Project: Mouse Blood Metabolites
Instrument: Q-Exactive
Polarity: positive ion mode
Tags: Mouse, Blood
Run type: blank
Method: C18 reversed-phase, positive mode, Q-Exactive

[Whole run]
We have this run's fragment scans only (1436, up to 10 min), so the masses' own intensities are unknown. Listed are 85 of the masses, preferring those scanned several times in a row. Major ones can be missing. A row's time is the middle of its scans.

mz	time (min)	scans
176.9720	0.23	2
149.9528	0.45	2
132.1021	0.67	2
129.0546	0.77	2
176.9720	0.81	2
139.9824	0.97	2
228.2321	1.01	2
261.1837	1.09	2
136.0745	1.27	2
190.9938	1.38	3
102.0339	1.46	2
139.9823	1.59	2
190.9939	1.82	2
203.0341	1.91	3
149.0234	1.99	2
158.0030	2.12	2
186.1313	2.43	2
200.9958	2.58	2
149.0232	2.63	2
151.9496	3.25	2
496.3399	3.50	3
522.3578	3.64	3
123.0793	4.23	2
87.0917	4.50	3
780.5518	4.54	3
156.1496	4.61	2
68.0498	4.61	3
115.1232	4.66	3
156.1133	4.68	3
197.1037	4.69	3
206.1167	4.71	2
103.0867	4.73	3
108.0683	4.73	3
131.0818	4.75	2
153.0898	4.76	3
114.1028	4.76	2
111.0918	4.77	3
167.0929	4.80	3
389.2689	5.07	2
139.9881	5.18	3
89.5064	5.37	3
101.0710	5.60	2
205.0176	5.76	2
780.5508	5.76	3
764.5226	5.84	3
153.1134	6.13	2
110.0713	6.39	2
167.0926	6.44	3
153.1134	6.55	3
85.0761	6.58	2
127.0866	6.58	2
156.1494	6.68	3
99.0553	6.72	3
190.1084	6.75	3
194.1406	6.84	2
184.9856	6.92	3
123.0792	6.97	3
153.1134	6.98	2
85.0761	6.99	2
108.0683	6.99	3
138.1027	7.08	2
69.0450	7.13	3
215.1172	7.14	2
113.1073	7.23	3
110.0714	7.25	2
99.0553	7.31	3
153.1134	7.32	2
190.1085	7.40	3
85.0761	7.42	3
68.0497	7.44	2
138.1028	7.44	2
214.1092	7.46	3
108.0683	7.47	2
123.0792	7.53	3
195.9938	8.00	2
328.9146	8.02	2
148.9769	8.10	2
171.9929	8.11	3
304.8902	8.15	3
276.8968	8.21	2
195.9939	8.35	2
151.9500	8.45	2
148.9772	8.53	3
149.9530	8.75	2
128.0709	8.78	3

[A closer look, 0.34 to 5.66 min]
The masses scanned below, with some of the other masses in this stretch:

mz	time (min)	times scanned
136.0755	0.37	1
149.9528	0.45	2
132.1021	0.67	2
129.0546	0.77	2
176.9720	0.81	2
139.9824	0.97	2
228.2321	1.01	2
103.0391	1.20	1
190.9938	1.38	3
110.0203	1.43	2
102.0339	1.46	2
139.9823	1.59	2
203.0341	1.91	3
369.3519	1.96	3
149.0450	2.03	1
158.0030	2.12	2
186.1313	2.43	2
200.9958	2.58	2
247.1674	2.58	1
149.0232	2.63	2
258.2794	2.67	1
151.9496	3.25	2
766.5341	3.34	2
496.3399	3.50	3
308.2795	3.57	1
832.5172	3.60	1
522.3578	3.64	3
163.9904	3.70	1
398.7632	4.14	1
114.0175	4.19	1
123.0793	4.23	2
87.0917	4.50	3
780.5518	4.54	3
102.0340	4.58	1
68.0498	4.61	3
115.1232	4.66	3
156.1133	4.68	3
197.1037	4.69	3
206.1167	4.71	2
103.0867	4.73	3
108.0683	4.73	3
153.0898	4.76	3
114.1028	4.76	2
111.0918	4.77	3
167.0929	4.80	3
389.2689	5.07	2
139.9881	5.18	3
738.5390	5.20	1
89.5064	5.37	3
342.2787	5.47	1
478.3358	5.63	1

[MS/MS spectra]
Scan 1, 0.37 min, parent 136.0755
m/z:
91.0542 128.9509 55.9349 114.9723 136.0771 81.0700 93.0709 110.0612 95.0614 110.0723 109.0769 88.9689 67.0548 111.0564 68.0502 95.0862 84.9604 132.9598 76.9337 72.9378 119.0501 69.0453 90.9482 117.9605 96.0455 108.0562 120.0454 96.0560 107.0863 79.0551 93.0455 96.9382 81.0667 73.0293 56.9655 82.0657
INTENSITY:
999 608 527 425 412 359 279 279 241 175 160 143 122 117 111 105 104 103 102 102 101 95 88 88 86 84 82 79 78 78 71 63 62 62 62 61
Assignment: Tentative composition C8H10NO+.

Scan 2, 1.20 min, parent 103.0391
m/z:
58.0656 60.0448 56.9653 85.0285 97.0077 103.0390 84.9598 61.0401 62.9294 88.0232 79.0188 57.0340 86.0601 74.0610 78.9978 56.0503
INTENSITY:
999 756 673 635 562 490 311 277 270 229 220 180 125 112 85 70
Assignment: Ion C4H7O3+, likely [M+H]+ of C4H6O3; structure open. Much of the strong signal is not assigned to this ion.

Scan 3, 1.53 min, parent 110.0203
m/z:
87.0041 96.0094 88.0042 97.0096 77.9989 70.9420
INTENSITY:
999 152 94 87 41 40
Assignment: Likely inorganic or metal-containing ion. A better scan would help confirm this. Estimated probability 0.89.

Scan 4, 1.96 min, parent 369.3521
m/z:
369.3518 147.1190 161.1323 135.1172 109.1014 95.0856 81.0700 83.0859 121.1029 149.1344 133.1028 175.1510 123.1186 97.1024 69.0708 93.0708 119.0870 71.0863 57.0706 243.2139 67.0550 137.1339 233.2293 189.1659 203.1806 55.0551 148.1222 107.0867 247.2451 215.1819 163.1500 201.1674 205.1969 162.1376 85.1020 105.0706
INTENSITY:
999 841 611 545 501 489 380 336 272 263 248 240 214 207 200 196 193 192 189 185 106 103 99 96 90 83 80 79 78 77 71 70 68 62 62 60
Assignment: The ion is C27H45+. Estimated probability 1.00.
Peak formulas, by exact mass: 369.3518 precursor; 203.1806 C15H23+ (C12H22 lost); 161.1323 C12H17+; 135.1172 C10H15+; 109.1014 C8H13+; 107.0867 C8H11+; 105.0706 C8H9+; 97.1024 C7H13+; 95.0856 C7H11+; 93.0708 C7H9+; 85.1020 C6H13+; 83.0859 C6H11+; 81.0700 C6H9+; 71.0863 C5H11+; 69.0708 C5H9+; 67.0550 C5H7+; 57.0706 C4H9+; 55.0551 C4H7+

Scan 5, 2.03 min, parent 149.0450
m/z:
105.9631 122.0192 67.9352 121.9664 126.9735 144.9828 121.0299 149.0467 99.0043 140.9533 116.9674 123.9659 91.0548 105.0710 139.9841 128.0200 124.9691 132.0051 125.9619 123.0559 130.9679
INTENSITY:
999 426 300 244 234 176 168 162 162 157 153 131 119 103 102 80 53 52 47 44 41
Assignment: No formula scored well. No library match.

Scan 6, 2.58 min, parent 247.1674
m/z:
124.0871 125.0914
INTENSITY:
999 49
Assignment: The ion is C12H19N6+. Estimated probability 0.97.
Peak formulas, by exact mass: 124.0871 C6H10N3+ (C6H9N3 lost)

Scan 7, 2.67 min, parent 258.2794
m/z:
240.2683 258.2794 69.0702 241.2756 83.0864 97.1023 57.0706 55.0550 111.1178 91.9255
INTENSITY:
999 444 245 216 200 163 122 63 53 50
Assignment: Ion C16H36NO+, likely [M+H]+ of C16H35NO; structure open. Estimated probability 0.99.
Possible structures for C16H35NO [M+H]+ (probability): 1-aminohexadecan-2-ol, CCCCCCCCCCCCCCC(O)CN: 22%; CCCCCCCCCCCCC(O)CCCN (in silico): 3%; something else: 75%
Peak formulas, by exact mass: 258.2794 precursor; 240.2683 C16H34N+ (H2O lost); 111.1178 C8H15+; 97.1023 C7H13+; 83.0864 C6H11+; 69.0702 C5H9+; 57.0706 C4H9+; 55.0550 C4H7+

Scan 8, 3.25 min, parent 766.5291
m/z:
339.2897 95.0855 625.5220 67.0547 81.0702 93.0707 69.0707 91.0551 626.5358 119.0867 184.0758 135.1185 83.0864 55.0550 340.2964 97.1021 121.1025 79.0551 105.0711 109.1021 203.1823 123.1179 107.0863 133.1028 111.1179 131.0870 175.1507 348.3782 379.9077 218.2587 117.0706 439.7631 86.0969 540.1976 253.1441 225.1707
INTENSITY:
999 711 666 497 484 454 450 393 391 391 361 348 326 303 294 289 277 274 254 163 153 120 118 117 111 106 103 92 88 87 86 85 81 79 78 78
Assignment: By mass alone: 123.1179 C9H15+, 119.0867 C9H11+, 117.0706 C9H9+, 111.1179 C8H15+, 109.1021 C8H13+, 107.0863 C8H11+, 105.0711 C8H9+, 97.1021 C7H13+, 95.0855 C7H11+, 93.0707 C7H9+, 91.0551 C7H7+, 86.0969 C5H12N+, 83.0864 C6H11+, 81.0702 C6H9+, 79.0551 C6H7+, 69.0707 C5H9+, 67.0547 C5H7+, 55.0550 C4H7+. Possible markers: 91.0551 (benzyl or tropylium). No formula scored well. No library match.

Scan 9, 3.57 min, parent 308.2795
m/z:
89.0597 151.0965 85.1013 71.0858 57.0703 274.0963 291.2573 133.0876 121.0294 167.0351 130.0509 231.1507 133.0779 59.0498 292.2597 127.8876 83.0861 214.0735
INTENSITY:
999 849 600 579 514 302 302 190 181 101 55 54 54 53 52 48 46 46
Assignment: Ion C16H38NO4+, likely [M+NH4]+ of C16H34O4; structure open. Estimated probability 0.95. Likely class: Organooxygen compounds.
Possible structures for C16H34O4 [M+NH4]+ (probability): 2-[2-(2-decoxyethoxy)ethoxy]ethanol, CCCCCCCCCCOCCOCCOCCO: 49%; 2-[2-[2-(8-methylnonoxy)ethoxy]ethoxy]ethanol, CC(C)CCCCCCCOCCOCCOCCO: 14%; 2-[2-[2-(3-methylnonoxy)ethoxy]ethoxy]ethanol, CCCCCCC(C)CCOCCOCCOCCO: 6%; 2-[2-[2-(7-methylnonoxy)ethoxy]ethoxy]ethanol, CCC(C)CCCCCCOCCOCCOCCO: 4%; something else: 27%
Peak formulas, by exact mass: 151.0965 C6H15O4+ (C10H23N lost); 85.1013 C6H13+; 83.0861 C6H11+; 71.0858 C5H11+; 59.0498 C3H7O+; 57.0703 C4H9+

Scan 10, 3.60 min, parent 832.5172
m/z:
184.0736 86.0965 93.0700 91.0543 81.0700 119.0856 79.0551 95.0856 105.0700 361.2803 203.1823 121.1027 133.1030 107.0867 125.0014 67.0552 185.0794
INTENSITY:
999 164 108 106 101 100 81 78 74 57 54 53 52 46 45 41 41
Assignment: A weak lead: PS 40:8, C46H74NO10P, [M+H]+. A better scan would help confirm this. Estimated probability 0.50.
Peak formulas, by exact mass: 184.0736 C5H15NO4P+; 119.0856 C9H11+; 107.0867 C8H11+; 105.0700 C8H9+; 95.0856 C7H11+; 93.0700 C7H9+; 91.0543 C7H7+; 86.0965 C5H12N+; 81.0700 C6H9+; 79.0551 C6H7+; 67.0552 C5H7+

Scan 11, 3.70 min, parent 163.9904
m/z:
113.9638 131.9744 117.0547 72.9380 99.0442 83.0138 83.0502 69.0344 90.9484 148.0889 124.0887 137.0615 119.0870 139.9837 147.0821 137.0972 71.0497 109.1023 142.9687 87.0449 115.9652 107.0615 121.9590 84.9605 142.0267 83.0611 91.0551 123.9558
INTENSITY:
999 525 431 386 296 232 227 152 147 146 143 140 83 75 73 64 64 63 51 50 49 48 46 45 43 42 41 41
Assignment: Probably not a sample metabolite as such: iron adduct ion, FeC5H6N3+. Estimated probability 0.78.

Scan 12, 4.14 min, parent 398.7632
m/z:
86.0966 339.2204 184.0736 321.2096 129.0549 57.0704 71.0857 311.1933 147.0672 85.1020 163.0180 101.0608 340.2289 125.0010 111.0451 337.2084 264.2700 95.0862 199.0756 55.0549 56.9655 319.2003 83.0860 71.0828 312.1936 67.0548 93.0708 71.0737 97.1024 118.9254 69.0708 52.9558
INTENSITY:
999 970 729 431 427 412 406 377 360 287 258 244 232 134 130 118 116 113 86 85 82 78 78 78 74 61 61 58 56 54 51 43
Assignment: By mass alone: 111.0451 C6H7O2+, 101.0608 C5H9O2+, 97.1024 C7H13+, 95.0862 C7H11+, 93.0708 C7H9+, 86.0966 C5H12N+, 85.1020 C6H13+, 83.0860 C6H11+, 71.0857 C5H11+, 69.0708 C5H9+, 67.0548 C5H7+, 57.0704 C4H9+, 55.0549 C4H7+. No formula scored well. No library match.

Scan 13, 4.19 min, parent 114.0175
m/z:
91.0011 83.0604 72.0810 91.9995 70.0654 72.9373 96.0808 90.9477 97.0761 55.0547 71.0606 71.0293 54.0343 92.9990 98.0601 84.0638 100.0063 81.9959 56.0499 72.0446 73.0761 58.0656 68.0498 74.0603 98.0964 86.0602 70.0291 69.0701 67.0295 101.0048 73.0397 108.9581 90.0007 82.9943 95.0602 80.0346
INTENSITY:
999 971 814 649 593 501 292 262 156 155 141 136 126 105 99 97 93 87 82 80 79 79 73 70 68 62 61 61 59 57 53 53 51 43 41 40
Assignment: By mass alone: 70.0291 C3H4NO+, 54.0343 C3H4N+. No formula scored well. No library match.

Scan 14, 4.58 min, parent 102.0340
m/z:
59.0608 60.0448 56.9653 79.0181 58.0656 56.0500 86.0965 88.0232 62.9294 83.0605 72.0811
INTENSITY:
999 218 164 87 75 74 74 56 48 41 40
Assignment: No formula scored well. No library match.

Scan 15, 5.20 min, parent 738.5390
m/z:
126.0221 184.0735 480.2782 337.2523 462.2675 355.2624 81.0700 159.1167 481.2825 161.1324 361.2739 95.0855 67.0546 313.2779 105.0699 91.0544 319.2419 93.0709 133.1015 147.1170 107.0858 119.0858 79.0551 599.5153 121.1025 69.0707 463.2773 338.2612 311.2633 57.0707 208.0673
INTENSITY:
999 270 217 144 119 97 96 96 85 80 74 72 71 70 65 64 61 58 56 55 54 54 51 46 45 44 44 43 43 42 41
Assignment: By mass alone: 161.1324 C12H17+, 159.1167 C12H15+, 147.1170 C11H15+, 133.1015 C10H13+, 119.0858 C9H11+, 107.0858 C8H11+, 105.0699 C8H9+, 95.0855 C7H11+, 93.0709 C7H9+, 91.0544 C7H7+, 81.0700 C6H9+, 79.0551 C6H7+, 67.0546 C5H7+. No formula scored well. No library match.

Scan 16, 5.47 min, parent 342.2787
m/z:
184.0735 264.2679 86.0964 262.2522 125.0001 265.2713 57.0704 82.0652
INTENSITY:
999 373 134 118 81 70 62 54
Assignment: By mass alone: 86.0964 C5H12N+, 82.0652 C5H8N+, 57.0704 C4H9+. No formula scored well. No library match.

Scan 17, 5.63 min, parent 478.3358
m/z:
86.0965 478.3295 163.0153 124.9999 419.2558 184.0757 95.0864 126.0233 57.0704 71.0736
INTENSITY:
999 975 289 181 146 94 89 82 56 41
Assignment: By mass alone: 95.0864 C7H11+, 86.0965 C5H12N+, 57.0704 C4H9+. No formula scored well. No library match.

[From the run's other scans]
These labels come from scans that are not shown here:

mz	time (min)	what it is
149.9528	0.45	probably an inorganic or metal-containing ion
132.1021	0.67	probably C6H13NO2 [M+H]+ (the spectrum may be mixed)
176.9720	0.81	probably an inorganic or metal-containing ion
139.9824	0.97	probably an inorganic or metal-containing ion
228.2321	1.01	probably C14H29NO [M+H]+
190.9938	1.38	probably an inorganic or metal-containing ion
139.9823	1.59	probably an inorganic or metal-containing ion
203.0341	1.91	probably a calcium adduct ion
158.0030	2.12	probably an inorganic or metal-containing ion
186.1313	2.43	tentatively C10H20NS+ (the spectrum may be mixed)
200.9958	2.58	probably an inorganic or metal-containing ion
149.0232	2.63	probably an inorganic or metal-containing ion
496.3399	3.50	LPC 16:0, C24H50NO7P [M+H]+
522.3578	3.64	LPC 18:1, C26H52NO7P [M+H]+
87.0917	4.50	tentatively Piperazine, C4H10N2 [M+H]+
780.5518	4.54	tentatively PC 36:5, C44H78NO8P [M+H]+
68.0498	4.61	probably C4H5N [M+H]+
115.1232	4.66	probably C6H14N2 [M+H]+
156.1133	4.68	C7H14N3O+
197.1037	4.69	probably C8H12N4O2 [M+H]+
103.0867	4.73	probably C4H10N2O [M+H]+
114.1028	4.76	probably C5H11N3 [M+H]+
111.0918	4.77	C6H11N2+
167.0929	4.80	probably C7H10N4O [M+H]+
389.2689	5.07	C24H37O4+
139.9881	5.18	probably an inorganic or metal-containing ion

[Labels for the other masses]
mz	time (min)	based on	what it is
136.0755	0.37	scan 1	tentatively C8H10NO+
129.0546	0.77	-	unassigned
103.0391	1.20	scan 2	probably C4H6O3 [M+H]+ (the spectrum may be mixed)
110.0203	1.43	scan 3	probably an inorganic or metal-containing ion
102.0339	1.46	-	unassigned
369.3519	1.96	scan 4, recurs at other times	C27H45+ (perhaps background, or a peak's tail)
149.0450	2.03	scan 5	unassigned
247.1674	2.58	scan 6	C12H19N6+
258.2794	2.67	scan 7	probably C16H35NO [M+H]+
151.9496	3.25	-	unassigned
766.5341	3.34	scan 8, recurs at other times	unassigned (perhaps background, or a peak's tail)
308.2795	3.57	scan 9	probably C16H34O4 [M+NH4]+
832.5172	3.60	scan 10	tentatively PS 40:8, C46H74NO10P [M+H]+
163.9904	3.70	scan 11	probably an iron adduct ion
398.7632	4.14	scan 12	unassigned
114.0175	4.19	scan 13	unassigned
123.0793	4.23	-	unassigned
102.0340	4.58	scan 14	unassigned
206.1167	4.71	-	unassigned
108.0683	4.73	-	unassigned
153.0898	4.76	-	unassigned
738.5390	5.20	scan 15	unassigned
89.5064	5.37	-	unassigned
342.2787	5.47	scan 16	unassigned
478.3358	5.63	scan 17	unassigned